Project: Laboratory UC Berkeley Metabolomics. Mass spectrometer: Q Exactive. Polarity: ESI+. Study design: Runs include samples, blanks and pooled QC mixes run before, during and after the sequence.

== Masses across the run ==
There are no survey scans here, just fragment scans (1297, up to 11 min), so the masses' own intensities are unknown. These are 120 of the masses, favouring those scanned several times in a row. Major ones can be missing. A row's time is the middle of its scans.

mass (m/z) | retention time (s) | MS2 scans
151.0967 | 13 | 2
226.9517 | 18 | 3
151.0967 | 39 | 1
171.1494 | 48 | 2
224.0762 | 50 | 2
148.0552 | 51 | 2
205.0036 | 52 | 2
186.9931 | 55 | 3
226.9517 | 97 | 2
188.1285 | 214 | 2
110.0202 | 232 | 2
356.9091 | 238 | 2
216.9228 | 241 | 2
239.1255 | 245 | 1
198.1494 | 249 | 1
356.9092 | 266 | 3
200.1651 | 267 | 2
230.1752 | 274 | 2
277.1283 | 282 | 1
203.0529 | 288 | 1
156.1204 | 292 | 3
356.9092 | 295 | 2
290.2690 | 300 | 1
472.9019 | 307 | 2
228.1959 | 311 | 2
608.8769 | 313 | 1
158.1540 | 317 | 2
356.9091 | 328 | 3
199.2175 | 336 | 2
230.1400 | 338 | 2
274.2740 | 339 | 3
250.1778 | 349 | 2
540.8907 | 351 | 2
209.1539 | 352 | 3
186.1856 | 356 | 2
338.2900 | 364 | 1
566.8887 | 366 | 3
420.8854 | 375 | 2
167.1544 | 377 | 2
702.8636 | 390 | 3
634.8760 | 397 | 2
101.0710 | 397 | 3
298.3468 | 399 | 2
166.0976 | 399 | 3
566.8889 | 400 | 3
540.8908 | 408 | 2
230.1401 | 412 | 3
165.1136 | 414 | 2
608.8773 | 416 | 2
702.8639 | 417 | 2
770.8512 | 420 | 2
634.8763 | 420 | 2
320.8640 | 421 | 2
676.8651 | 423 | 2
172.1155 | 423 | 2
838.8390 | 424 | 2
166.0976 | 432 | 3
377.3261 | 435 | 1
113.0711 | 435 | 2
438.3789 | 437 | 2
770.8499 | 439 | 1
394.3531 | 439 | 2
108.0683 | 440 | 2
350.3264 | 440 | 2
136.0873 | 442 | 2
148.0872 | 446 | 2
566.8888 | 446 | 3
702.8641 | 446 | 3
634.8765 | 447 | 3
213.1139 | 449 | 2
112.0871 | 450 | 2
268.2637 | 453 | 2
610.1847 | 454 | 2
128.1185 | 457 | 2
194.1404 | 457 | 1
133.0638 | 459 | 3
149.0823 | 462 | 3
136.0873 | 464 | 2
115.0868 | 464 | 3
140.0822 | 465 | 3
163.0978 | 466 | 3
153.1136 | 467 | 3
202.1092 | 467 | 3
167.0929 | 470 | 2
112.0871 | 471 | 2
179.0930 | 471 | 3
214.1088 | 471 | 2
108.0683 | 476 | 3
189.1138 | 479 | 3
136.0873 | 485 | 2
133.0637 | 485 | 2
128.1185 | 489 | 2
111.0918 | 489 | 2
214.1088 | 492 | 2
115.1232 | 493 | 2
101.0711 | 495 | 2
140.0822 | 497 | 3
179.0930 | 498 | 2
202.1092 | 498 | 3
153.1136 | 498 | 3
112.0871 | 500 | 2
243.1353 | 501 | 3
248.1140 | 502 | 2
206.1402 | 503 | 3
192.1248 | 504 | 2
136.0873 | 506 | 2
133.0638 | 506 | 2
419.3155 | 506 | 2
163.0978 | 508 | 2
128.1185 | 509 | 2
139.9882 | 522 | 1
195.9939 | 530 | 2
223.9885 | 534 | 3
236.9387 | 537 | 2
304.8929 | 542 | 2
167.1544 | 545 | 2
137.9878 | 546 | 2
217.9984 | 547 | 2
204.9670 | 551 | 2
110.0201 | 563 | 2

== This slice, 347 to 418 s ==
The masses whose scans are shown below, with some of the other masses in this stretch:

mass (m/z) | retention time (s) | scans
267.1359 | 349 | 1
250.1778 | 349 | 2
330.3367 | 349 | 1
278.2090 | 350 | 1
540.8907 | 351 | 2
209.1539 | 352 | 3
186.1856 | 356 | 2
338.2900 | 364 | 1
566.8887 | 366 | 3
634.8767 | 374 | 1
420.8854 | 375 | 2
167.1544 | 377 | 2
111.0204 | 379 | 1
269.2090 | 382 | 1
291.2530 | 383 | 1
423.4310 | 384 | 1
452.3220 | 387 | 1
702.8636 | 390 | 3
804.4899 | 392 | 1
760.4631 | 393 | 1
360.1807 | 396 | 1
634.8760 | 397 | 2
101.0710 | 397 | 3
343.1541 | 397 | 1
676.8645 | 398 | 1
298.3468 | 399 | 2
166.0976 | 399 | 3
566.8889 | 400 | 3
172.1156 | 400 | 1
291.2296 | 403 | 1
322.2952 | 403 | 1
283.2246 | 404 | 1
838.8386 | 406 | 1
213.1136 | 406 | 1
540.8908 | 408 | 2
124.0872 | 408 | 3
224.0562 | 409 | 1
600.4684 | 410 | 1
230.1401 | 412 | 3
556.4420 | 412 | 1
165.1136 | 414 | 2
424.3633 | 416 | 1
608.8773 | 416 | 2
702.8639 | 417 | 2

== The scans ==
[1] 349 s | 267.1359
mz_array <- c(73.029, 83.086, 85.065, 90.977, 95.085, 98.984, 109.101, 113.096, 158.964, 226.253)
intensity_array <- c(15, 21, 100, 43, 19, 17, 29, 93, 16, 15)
Tentative composition C13H19N2O4+. The call may need more than this one scan.
Peaks:
73.029: C3H5O2+
83.086: C6H11+
85.065: C5H9O+
95.085: C7H11+
109.101: C8H13+
113.096: C7H13O+
Possible structures for C13H18N2O4 [M+H]+ (probability):
2-(4-aminobutanoylamino)-3-(4-hydroxyphenyl)propanoic acid, NCCCC(=O)NC(Cc1ccc(O)cc1)C(=O)O 0.19
none of these 0.81

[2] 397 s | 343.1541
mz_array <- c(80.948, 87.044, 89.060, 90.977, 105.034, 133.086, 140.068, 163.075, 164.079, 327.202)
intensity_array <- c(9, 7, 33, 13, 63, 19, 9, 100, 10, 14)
Tentatively Di(propylene glycol) dibenzoate, CC(COCC(C)OC(=O)c1ccccc1)OC(=O)c1ccccc1 (C20H22O5, [M+H]+). Likely class: Benzene and substituted derivatives.
Peaks:
87.044: C4H7O2+
105.034: C7H5O+
163.075: C10H11O2+
Possible structures for C20H22O5 [M+H]+ (probability):
Di(propylene glycol) dibenzoate, CC(COCC(C)OC(=O)c1ccccc1)OC(=O)c1ccccc1 0.57
2-(2-benzoyloxypropoxy)propyl benzoate, CC(COC(=O)c1ccccc1)OCC(C)OC(=O)c1ccccc1 0.11
3-(3-benzoyloxypropoxy)propyl benzoate, O=C(OCCCOCCCOC(=O)c1ccccc1)c1ccccc1 0.10
2-(1-benzoyloxypropan-2-yloxy)propyl benzoate, CC(COC(=O)c1ccccc1)OC(C)COC(=O)c1ccccc1 0.09
none of these 0.13

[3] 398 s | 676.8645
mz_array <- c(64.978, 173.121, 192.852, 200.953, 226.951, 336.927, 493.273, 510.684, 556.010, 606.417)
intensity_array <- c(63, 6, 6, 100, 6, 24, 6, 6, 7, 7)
Likely inorganic or metal-containing ion.

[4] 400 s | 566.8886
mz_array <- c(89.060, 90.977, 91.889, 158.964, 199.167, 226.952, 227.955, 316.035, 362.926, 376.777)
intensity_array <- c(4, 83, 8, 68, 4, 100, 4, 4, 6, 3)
Likely salt cluster ion.

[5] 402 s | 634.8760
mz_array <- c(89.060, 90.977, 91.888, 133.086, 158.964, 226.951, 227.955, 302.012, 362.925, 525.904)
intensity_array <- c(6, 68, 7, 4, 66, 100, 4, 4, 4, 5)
Likely salt cluster ion.

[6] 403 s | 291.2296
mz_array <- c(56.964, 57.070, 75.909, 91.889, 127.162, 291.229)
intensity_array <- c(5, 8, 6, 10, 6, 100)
Ion formula C17H32NaO2+; adduct and structure open. This ion alone may not settle the call.

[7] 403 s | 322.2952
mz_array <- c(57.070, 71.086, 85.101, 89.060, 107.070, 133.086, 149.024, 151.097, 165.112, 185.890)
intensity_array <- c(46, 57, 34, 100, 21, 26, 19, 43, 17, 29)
[M+NH4]+ of C17H36O4; a weak lead is 2-[2-(2-undecoxyethoxy)ethoxy]ethanol, CCCCCCCCCCCOCCOCCOCCO or something close to it. Likely class: Organooxygen compounds.
Peaks:
57.070: C4H9+
71.086: C5H11+
85.101: C6H13+
107.070: C4H11O3+
151.097: C6H15O4+
165.112: C7H17O4+

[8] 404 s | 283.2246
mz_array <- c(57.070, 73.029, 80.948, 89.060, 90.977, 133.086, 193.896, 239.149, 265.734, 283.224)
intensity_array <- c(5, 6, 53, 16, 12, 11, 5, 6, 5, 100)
Likely inorganic or metal-containing ion. This scan alone may not settle the call.

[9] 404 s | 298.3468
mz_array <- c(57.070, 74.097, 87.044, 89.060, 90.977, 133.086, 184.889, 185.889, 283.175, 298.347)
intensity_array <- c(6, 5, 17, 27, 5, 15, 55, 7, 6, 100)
Tentative composition C20H44N+. The call may need more than this one scan. Much of the strong signal is not assigned to this ion.

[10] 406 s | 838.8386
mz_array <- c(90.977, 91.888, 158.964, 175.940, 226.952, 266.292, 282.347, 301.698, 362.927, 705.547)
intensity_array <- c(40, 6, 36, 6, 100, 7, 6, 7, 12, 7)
Likely salt cluster ion. This scan alone may not settle the call.

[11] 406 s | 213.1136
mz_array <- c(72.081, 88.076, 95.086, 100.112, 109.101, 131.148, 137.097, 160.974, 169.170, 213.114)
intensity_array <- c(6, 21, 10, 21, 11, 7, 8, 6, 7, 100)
Tentative composition C12H13N4+. This ion alone may not settle the call.

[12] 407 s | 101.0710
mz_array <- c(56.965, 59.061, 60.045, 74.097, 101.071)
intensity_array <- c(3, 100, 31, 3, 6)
Tentative composition C4H9N2O+.
Peaks:
59.061: C2H7N2+ (C2H2O lost)
60.045: C2H6NO+ (C2H3N lost)
101.071: C4H9N2O+ precursor

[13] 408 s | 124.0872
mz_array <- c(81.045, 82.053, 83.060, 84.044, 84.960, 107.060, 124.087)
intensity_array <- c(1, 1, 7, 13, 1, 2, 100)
Ion formula C6H10N3+; adduct and structure open.

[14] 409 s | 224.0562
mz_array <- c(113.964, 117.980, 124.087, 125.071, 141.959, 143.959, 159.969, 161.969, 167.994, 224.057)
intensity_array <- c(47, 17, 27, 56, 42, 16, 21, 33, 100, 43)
Reads as iron adduct ion (FeC4H16N4O3+).

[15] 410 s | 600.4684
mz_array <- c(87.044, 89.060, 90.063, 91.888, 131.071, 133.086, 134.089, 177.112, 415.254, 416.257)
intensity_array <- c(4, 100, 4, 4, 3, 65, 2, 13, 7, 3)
Likely Polidocanol, CCCCCCCCCCCCOCCOCCOCCOCCOCCOCCOCCOCCOCCO or a close isomer (C30H62O10, [M+NH4]+). Likely class: Organooxygen compounds.
Peaks:
87.044: C4H7O2+
89.060: C4H9O2+
133.086: C6H13O3+
177.112: C8H17O4+
415.254: C18H39O10+

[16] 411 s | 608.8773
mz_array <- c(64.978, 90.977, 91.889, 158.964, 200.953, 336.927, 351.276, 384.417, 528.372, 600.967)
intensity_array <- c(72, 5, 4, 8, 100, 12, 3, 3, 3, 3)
Likely inorganic or metal-containing ion.

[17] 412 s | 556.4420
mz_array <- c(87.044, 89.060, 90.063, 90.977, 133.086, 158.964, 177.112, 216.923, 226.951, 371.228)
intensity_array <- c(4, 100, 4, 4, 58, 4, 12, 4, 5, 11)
Likely Octaethylene glycol monododecyl ether, CCCCCCCCCCCCOCCOCCOCCOCCOCCOCCOCCOCCO or a close isomer (C28H58O9, [M+NH4]+). Likely class: Organooxygen compounds.
Peaks:
89.060: C4H9O2+
133.086: C6H13O3+
177.112: C8H17O4+
371.228: C16H35O9+

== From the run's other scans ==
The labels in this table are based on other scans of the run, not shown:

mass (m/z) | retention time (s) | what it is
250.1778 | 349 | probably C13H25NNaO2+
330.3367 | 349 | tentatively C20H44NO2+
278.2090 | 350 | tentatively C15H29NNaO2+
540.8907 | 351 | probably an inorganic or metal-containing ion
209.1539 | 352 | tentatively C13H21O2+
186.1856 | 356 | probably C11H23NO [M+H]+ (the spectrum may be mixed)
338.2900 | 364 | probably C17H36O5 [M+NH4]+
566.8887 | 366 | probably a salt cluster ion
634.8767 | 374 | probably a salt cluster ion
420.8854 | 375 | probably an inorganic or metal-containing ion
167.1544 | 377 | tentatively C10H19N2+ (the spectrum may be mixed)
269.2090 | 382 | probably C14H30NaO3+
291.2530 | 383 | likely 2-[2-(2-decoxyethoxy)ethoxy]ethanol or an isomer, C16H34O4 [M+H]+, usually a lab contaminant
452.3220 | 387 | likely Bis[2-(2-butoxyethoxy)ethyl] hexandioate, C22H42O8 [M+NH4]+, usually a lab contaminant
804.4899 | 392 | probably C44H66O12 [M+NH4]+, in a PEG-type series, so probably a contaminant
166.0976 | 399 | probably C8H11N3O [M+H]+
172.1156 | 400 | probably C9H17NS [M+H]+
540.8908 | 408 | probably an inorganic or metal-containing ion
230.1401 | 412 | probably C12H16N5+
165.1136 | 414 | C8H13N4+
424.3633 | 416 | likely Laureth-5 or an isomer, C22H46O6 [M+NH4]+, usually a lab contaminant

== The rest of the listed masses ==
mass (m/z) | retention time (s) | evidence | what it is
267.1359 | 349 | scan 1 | tentatively C13H19N2O4+
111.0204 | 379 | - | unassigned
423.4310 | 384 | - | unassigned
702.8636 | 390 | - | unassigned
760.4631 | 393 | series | probably an ethoxylated polymer, one of a series with steps of C2H4O
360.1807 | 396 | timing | probably [M+NH4]+ of the molecule that gives 343.1541 (tentatively Di(propylene glycol) dibenzoate), usually a lab contaminant
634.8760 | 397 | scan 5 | probably a salt cluster ion
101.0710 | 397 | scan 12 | tentatively C4H9N2O+
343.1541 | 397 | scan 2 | tentatively Di(propylene glycol) dibenzoate, C20H22O5 [M+H]+, usually a lab contaminant
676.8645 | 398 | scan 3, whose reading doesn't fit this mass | unassigned
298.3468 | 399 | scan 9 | tentatively C20H44N+ (the spectrum may be mixed)
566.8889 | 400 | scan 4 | probably a salt cluster ion
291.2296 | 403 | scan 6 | probably C17H32NaO2+
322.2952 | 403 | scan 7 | tentatively 2-[2-(2-undecoxyethoxy)ethoxy]ethanol or an isomer, C17H36O4 [M+NH4]+, usually a lab contaminant
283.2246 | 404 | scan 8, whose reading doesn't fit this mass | unassigned
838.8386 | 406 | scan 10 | probably a salt cluster ion
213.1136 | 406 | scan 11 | tentatively C12H13N4+
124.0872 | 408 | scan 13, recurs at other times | probably C6H10N3+ (perhaps background, or a peak's tail)
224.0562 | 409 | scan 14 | probably an iron adduct ion
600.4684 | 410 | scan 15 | likely Polidocanol or an isomer, C30H62O10 [M+NH4]+, usually a lab contaminant
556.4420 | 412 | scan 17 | likely Octaethylene glycol monododecyl ether or an isomer, C28H58O9 [M+NH4]+, usually a lab contaminant
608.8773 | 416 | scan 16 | probably an inorganic or metal-containing ion
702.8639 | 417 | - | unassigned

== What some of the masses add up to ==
- At 397 s, 2 masses probably come from one molecule, tentatively Di(propylene glycol) dibenzoate (C20H22O5), usually a lab contaminant: 343.1541 [M+H]+ and 360.1807 [M+NH4]+.